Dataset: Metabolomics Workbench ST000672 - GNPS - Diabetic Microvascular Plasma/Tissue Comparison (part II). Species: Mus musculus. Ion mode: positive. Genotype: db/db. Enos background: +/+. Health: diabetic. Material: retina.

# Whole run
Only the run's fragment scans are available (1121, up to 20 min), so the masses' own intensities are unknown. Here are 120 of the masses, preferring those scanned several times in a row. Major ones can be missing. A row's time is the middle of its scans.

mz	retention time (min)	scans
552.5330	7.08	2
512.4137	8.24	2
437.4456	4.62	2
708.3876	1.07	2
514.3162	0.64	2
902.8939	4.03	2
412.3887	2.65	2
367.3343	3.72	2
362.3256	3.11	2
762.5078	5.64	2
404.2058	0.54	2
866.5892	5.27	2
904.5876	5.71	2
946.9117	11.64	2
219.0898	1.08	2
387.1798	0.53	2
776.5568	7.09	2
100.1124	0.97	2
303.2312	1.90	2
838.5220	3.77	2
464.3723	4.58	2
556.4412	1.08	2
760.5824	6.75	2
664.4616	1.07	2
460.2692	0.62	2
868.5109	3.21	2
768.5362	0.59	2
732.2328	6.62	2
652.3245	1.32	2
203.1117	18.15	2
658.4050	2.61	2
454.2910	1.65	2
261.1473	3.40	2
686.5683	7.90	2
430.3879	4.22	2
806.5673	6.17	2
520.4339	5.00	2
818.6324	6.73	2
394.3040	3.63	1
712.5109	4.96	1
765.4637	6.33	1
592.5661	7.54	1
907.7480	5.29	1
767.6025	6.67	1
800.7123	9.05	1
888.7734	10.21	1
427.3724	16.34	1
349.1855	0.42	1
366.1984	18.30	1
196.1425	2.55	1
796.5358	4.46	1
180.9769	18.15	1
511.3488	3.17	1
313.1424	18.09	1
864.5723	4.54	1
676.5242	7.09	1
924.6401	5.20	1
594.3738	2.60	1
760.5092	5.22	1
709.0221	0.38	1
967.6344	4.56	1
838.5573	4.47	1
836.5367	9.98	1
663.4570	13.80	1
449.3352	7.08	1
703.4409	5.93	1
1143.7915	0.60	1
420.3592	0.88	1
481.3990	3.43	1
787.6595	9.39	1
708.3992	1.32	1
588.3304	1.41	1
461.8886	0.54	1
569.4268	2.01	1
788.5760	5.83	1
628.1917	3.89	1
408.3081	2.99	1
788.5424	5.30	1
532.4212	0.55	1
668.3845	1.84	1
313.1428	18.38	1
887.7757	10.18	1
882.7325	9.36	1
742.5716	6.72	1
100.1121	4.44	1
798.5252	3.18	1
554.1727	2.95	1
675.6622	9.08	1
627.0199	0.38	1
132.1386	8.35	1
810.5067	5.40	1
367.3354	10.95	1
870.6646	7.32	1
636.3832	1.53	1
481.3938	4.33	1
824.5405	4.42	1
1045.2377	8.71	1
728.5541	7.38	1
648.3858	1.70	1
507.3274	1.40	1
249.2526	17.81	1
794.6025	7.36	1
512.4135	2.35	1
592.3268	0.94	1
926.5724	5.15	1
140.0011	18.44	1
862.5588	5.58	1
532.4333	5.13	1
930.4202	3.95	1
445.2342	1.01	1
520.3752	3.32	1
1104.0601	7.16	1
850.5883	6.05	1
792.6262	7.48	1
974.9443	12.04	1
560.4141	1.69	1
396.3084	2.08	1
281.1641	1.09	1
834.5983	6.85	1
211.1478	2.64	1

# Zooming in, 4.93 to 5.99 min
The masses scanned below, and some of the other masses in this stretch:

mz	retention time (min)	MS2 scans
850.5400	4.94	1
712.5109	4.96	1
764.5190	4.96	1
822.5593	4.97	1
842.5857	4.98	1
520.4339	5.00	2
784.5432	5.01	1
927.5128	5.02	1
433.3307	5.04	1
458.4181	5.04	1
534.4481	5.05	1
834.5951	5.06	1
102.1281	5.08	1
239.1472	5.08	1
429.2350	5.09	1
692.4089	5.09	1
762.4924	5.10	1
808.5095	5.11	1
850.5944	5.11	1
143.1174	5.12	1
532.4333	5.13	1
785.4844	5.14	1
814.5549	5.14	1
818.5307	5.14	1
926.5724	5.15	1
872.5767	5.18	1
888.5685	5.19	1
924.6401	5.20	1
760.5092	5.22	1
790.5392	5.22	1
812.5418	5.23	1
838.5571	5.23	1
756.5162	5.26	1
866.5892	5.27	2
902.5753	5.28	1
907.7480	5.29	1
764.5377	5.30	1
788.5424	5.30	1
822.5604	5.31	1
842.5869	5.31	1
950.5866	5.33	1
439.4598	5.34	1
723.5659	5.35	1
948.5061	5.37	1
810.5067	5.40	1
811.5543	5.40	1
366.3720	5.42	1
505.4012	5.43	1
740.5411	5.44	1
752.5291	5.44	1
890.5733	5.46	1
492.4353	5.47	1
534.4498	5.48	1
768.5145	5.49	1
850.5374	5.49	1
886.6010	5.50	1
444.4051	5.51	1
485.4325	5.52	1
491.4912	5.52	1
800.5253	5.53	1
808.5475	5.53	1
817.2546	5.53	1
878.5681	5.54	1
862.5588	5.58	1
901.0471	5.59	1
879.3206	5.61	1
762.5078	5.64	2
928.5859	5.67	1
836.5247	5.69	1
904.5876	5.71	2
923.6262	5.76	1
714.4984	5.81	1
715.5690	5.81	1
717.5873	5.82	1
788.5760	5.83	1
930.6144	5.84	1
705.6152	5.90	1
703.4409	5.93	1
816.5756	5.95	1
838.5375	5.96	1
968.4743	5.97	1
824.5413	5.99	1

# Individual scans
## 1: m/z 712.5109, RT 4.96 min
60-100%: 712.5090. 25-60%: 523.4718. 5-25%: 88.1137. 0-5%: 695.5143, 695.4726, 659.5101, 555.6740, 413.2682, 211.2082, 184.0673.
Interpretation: Formula only (level 4): ion C36H75NO10P+; adduct uncertain.
Peaks: m/z 523.4718 C33H63O4+ | m/z 712.5090 precursor

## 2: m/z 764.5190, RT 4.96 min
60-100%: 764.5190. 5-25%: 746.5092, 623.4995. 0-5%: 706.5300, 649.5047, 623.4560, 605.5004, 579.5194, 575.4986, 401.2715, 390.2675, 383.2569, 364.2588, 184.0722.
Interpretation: The ion is C43H75NO8P+. Estimated probability 0.99. Class: Glycerophospholipids.
Peaks: m/z 184.0722 C5H15NO4P+ | m/z 364.2588 C18H39NO4P+ | m/z 746.5092 C43H73NO7P+ (H2O lost) | m/z 764.5190 precursor

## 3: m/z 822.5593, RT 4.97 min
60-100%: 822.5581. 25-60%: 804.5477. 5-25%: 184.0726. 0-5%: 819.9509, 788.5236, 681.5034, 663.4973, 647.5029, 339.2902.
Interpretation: Best ion formula, uncertain: C46H81NO9P+.

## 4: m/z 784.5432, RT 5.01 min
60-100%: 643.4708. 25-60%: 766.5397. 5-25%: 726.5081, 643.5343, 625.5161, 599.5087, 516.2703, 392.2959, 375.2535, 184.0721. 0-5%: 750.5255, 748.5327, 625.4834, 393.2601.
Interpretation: Best ion formula, uncertain: C43H79NO9P+. Estimated probability 0.56.
Peaks: m/z 184.0721 C5H15NO4P+ | m/z 375.2535 C23H35O4+ | m/z 392.2959 C27H38NO+ | m/z 516.2703 C25H43NO8P+ | m/z 643.4708 C36H68O7P+ (C7H11NO2 lost) | m/z 643.5343 C41H71O5+ (C2H8NO4P lost) | m/z 726.5081 C40H73NO8P+ (C3H6O lost) | m/z 766.5397 C43H77NO8P+ (H2O lost)

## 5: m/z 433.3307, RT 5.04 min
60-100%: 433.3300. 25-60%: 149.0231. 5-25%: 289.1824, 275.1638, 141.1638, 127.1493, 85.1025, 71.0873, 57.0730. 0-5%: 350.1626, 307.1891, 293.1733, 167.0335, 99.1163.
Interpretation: Ion C27H45O4+, likely [M+H]+ of C27H44O4; structure open. Estimated probability 1.00. Class: Benzene and substituted derivatives.
Peaks: m/z 127.1493 C9H19+ | m/z 141.1638 C10H21+ | m/z 149.0231 C8H5O3+ | m/z 167.0335 C8H7O4+ | m/z 275.1638 C17H23O3+ (C10H22O lost) | m/z 293.1733 C17H25O4+ (C10H20 lost) | m/z 307.1891 C18H27O4+ (C9H18 lost) | m/z 433.3300 precursor

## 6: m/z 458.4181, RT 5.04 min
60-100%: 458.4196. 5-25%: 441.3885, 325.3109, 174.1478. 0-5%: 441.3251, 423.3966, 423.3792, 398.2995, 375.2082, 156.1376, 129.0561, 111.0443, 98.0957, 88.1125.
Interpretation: Ion C27H56NO4+, likely [M+H]+ of C27H55NO4; structure open. Estimated probability 0.86. Class: Fatty Acyls.
Peaks: m/z 88.1125 C5H14N+ | m/z 98.0957 C6H12N+ | m/z 111.0443 C6H7O2+ | m/z 156.1376 C9H18NO+ | m/z 174.1478 C9H20NO2+ | m/z 325.3109 C21H41O2+ (C6H15NO2 lost) | m/z 458.4196 precursor
Candidates for C27H55NO4 [M+H]+, with the chance of each: CCCCCCCCCCCCCCCCCC(=O)OC(C)CN(CC(C)O)CC(C)O (in silico): 0.10 | none of these: 0.90

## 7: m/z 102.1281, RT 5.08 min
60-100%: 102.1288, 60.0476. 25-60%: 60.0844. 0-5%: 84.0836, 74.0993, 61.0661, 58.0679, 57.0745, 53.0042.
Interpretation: Best ion formula, uncertain: C6H16N+.

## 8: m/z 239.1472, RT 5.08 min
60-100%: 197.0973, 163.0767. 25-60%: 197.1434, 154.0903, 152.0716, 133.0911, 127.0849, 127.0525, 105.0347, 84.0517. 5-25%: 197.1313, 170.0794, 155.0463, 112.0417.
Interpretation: Formula: undetermined. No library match.

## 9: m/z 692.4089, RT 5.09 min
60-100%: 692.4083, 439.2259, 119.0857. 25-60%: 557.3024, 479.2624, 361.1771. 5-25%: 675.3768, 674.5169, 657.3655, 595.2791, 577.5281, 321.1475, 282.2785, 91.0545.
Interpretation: Fragments with one fitting formula: 119.0857 C9H11+, 91.0545 C7H7+. Formula: undetermined. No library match.

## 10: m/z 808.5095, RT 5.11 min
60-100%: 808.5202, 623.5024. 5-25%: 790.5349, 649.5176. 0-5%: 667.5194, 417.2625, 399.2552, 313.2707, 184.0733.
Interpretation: Level 3: PS 38:6 | C44H74NO10P | [M+H]+.
Peaks: m/z 649.5176 C43H69O4+ (CH6NO6P lost) | m/z 808.5202 precursor

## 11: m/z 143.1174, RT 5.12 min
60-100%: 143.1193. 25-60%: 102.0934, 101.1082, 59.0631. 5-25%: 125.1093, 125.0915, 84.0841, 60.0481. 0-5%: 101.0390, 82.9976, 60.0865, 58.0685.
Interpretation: Best ion formula, uncertain: C7H15N2O+. Another ion of the same compound would help confirm this.

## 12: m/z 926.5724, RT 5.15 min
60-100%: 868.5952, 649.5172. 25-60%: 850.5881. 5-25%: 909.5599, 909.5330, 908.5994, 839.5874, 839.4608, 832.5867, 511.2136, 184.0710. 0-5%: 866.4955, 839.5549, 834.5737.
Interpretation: Fragments are those of a phosphatidylinositol. Mass fits PI 40:7, C49H81O13P, as [M+NH4]+.

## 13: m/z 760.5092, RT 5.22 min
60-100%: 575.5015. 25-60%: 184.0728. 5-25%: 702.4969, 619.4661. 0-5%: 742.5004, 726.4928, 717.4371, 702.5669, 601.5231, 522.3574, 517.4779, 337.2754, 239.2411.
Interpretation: Lipid: PS 34:2 (C40H74NO10P, [M+H]+). Sum composition; the individual chains are not resolved.
Peaks: m/z 575.5015 C37H67O4+ (C3H8NO6P lost)

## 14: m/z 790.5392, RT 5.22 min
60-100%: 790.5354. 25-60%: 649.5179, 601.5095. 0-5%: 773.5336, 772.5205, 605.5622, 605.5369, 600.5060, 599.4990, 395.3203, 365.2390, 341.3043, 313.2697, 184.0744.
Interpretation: [M+H]+ of PE 40:7, C45H76NO8P (rule-based lipid annotation).
Peaks: m/z 341.3043 C21H41O3+ | m/z 790.5354 precursor

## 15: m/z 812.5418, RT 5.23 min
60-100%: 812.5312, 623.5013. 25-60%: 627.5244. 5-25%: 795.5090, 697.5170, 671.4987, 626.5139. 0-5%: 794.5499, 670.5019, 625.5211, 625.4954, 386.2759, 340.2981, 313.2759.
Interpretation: phosphatidylglycerol (or its isomer BMP); PG 38:6; C44H75O10P; [M+NH4]+. Sum composition; the individual chains are not resolved.
Peaks: m/z 671.4987 C38H72O7P+ (C6H7NO3 lost) | m/z 697.5170 C40H74O7P+ (C4H5NO3 lost)

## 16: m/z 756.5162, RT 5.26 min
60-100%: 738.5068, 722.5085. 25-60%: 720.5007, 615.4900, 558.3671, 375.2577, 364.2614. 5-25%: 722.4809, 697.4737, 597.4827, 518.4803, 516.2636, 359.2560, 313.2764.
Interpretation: Tentatively the lipid PE 36:4;O (C41H74NO9P, [M+H]+). Estimated probability 0.58.
Peaks: m/z 313.2764 C22H35N+• | m/z 359.2560 C23H35O3+ | m/z 375.2577 C26H33NO+• | m/z 518.4803 C30H64NO5+ | m/z 615.4900 C39H68O3P+ (C2H7NO6 lost) | m/z 722.4809 C40H69NO8P+ | m/z 738.5068 C41H73NO8P+ (H2O lost)

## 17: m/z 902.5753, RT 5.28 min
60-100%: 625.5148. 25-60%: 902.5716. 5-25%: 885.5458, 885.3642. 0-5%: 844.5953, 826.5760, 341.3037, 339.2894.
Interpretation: Fragments are those of a phosphatidylinositol. Mass fits PI 38:5, C47H81O13P, as [M+NH4]+. Only the total of carbons and double bonds is known.
Peaks: m/z 885.5458 C47H82O13P+ (NH3 lost) | m/z 902.5716 precursor

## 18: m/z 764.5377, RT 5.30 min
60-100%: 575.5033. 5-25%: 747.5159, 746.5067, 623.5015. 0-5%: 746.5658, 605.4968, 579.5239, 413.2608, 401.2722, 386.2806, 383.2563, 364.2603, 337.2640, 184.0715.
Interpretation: PG 34:2, C40H75O10P, [M+NH4]+; phosphatidylglycerol (or its isomer BMP) by its class-specific fragments. Only the total of carbons and double bonds is known.
Peaks: m/z 575.5033 C37H67O4+ | m/z 623.5015 C34H72O7P+ (C6H7NO3 lost) | m/z 746.5067 C40H75O10P+• | m/z 747.5159 C40H76O10P+ (NH3 lost)

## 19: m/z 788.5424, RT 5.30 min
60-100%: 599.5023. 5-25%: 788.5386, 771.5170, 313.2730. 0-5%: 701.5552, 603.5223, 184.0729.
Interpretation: Lipid: PG 36:4 (C42H75O10P, [M+NH4]+). Only the total of carbons and double bonds is known.
Peaks: m/z 313.2730 C19H37O3+ | m/z 599.5023 C39H67O4+ | m/z 771.5170 C42H76O10P+ (NH3 lost) | m/z 788.5386 precursor

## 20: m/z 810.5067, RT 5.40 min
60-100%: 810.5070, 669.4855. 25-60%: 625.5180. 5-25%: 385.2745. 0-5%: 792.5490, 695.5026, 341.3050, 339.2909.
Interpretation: Level 3: PE 42:11 | C47H72NO8P | [M+H]+.
Peaks: m/z 385.2745 C25H37O3+ | m/z 625.5180 C41H69O4+ (C6H4NO4P lost) | m/z 810.5070 precursor

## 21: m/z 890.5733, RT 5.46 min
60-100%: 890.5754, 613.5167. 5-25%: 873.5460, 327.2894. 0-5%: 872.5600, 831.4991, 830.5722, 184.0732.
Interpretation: Level 3: PI 37:4 | C46H81O13P | [M+NH4]+. Only the total of carbons and double bonds is known.
Peaks: m/z 327.2894 C20H39O3+ | m/z 613.5167 C40H69O4+ | m/z 873.5460 C46H82O13P+ (NH3 lost) | m/z 890.5754 precursor

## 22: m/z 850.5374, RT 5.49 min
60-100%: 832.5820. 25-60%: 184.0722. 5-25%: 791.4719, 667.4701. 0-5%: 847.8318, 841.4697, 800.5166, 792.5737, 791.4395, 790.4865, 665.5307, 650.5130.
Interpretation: Best ion formula, uncertain: C48H78NNaO8P+. A better scan would help confirm this.

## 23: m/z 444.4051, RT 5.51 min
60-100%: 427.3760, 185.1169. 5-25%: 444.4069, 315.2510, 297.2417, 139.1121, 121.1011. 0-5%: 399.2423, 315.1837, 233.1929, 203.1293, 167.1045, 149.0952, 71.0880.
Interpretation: Ion C26H54NO4+, likely [M+NH4]+ of C26H50O4; structure open. Estimated probability 1.00. Class: Fatty Acyls.
Peaks: m/z 121.1011 C9H13+ | m/z 139.1121 C9H15O+ | m/z 185.1169 C10H17O3+ | m/z 315.2510 C18H35O4+ (C8H19N lost) | m/z 427.3760 C26H51O4+ (NH3 lost) | m/z 444.4069 precursor

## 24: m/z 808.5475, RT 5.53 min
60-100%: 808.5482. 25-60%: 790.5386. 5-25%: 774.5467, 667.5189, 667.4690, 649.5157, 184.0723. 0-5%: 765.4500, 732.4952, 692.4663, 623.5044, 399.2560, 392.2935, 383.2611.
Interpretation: Best ion formula, uncertain: C45H79NO9P+. Estimated probability 0.59.
Peaks: m/z 184.0723 C5H15NO4P+ | m/z 667.4690 C38H68O7P+ (C7H11NO2 lost) | m/z 692.4663 C39H67NO7P+ (C6H12O2 lost) | m/z 732.4952 C42H71NO7P+ (C3H8O2 lost) | m/z 790.5386 C45H77NO8P+ (H2O lost) | m/z 808.5482 precursor

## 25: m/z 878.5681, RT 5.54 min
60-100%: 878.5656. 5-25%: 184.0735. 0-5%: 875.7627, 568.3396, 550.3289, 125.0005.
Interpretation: Fragments are those of a phosphatidylcholine. Mass fits PC 44:12, C52H80NO8P, as [M+H]+.
Peaks: m/z 125.0005 C2H6O4P+ | m/z 184.0735 C5H15NO4P+ | m/z 550.3289 C30H49NO6P+ | m/z 878.5656 precursor

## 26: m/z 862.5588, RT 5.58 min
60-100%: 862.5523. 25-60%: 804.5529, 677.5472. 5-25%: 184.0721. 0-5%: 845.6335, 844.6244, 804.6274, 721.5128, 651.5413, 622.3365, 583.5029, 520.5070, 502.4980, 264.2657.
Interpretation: phosphatidylserine; PS 42:7; C48H80NO10P; [M+H]+.
Peaks: m/z 804.5529 C46H79NO8P+ (C2H2O2 lost) | m/z 862.5523 precursor

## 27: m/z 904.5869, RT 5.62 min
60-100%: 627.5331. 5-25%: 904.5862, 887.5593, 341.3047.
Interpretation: Ion C47H87NO13P+, likely [M+NH4]+ of C47H83O13P; structure open. Estimated probability 0.99. Class: Glycerophospholipids.
Peaks: m/z 341.3047 C21H41O3+ | m/z 627.5331 C41H71O4+ | m/z 887.5593 C47H84O13P+ (NH3 lost) | m/z 904.5862 precursor

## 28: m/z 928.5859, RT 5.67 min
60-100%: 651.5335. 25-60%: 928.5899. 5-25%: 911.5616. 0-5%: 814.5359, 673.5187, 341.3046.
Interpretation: PI 40:6, C49H83O13P, [M+NH4]+; phosphatidylinositol by its class-specific fragments.
Peaks: m/z 911.5616 C49H84O13P+ (NH3 lost) | m/z 928.5899 precursor

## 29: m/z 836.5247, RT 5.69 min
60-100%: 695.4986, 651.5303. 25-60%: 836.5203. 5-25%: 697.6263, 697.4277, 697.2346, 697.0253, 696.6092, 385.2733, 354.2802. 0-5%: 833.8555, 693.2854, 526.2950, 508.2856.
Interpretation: Level 3: PE 44:12 | C49H74NO8P | [M+H]+.
Peaks: m/z 354.2802 C24H36NO+ | m/z 697.4277 C41H62O7P+ (C8H13NO lost) | m/z 836.5203 precursor

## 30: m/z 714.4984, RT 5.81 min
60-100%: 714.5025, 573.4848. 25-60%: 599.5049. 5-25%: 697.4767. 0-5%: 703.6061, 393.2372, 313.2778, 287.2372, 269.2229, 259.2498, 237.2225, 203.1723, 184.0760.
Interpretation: Lipid PE 34:3 (C39H72NO8P, [M+H]+); chains and positions are not fixed. Estimated probability 0.95.
Peaks: m/z 573.4848 C37H65O4+ (C2H8NO4P lost) | m/z 697.4767 C39H70O8P+ (NH3 lost) | m/z 714.5025 precursor

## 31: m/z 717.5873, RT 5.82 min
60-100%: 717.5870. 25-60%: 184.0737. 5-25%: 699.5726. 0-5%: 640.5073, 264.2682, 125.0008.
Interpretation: sphingomyelin; SM 35:1;O2; C40H81N2O6P; [M+H]+. Sum composition; the individual chains are not resolved.
Peaks: m/z 184.0737 C5H15NO4P+ | m/z 717.5870 precursor

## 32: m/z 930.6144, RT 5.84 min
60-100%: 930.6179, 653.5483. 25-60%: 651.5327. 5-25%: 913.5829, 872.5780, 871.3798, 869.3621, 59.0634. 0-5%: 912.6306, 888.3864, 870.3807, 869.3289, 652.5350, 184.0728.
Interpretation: Best ion formula, uncertain: C47H89NNaO15+. Another ion of the same compound would help confirm this. Estimated probability 0.81.
Peaks: m/z 653.5483 C41H74NaO4+ | m/z 913.5829 C47H86NaO15+ (NH3 lost) | m/z 930.6179 precursor

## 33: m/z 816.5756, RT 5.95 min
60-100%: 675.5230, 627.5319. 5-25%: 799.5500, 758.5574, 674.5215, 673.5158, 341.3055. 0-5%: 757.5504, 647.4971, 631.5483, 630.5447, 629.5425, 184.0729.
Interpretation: Fragments are those of a phosphatidylglycerol (or its isomer BMP). Mass fits PG 38:4, C44H79O10P, as [M+NH4]+. Only the total of carbons and double bonds is known.
Peaks: m/z 341.3055 C21H41O3+ | m/z 627.5319 C41H71O4+ | m/z 631.5483 C37H75O7+ (C7H8NO3P lost) | m/z 673.5158 C38H74O7P+ (C6H9NO3 lost) | m/z 675.5230 C41H71O7+ | m/z 799.5500 C44H80O10P+ (NH3 lost)

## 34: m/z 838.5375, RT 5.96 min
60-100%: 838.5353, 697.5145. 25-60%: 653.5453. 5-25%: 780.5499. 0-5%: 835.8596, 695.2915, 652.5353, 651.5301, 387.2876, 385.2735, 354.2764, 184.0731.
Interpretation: [M+H]+ of PE 44:11, C49H76NO8P (rule-based lipid annotation). Sum composition; the individual chains are not resolved.

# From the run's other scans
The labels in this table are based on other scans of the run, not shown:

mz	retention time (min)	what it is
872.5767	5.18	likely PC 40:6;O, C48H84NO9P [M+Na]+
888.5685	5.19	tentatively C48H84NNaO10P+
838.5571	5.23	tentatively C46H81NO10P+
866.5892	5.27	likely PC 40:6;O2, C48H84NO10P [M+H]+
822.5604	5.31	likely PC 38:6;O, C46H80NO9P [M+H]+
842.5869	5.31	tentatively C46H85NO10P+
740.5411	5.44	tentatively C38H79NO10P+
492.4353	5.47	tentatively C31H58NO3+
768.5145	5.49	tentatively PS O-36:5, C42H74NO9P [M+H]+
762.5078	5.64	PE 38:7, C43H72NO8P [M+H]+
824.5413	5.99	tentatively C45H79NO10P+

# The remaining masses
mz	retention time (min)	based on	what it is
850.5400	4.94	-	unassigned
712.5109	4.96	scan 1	C36H75NO10P+
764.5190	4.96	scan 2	C43H75NO8P+
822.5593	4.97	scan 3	tentatively C46H81NO9P+
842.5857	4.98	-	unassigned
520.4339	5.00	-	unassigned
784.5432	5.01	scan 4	tentatively C43H79NO9P+
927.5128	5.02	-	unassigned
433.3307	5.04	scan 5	probably C27H44O4 [M+H]+
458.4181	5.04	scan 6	probably C27H55NO4 [M+H]+
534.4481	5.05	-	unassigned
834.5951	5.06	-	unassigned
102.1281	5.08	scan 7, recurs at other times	tentatively C6H16N+ (perhaps background, or a peak's tail)
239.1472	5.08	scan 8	unassigned
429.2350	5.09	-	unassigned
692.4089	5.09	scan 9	unassigned
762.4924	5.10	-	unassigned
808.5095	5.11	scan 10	PS 38:6, C44H74NO10P [M+H]+
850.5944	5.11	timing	probably [M+H]+ of the molecule that gives 872.5767 (likely PC 40:6;O)
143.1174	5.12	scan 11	tentatively C7H15N2O+
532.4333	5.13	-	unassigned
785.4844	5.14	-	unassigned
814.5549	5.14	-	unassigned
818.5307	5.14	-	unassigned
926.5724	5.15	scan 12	PI 40:7, C49H81O13P [M+NH4]+
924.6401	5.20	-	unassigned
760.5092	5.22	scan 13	PS 34:2, C40H74NO10P [M+H]+
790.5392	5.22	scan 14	PE 40:7, C45H76NO8P [M+H]+
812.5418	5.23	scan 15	PG 38:6 or its isomer BMP, C44H75O10P [M+NH4]+
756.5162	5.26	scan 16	tentatively PE 36:4;O, C41H74NO9P [M+H]+
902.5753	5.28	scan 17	PI 38:5, C47H81O13P [M+NH4]+
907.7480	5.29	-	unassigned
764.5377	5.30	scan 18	PG 34:2 or its isomer BMP, C40H75O10P [M+NH4]+
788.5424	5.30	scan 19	PG 36:4 or its isomer BMP, C42H75O10P [M+NH4]+
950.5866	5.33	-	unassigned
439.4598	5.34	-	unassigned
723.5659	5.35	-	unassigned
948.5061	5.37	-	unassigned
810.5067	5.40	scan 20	PE 42:11, C47H72NO8P [M+H]+
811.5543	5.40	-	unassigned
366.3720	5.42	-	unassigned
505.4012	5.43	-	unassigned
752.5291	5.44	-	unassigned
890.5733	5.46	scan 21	PI 37:4, C46H81O13P [M+NH4]+
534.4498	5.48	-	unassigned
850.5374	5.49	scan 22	tentatively C48H78NNaO8P+
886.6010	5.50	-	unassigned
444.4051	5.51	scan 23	probably C26H50O4 [M+NH4]+
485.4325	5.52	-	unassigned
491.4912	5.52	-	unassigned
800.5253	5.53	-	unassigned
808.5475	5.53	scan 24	tentatively C45H79NO9P+
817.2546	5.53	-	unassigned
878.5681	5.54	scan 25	PC 44:12, C52H80NO8P [M+H]+
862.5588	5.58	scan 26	PS 42:7, C48H80NO10P [M+H]+
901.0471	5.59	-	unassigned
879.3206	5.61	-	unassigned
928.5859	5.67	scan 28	PI 40:6, C49H83O13P [M+NH4]+
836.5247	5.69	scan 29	PE 44:12, C49H74NO8P [M+H]+
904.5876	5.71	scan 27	probably C47H83O13P [M+NH4]+
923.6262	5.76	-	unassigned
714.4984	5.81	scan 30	PE 34:3, C39H72NO8P [M+H]+
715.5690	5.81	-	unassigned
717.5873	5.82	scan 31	SM 35:1;O2, C40H81N2O6P [M+H]+
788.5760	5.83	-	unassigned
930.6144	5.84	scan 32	tentatively C47H89NNaO15+
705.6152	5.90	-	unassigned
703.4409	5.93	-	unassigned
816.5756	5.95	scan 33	PG 38:4 or its isomer BMP, C44H79O10P [M+NH4]+
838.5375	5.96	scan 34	PE 44:11, C49H76NO8P [M+H]+
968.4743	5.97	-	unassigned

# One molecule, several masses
- At 5.18 min, 2 masses probably come from one molecule, likely PC 40:6;O (C48H84NO9P): 872.5767 [M+Na]+ and 850.5944 [M+H]+.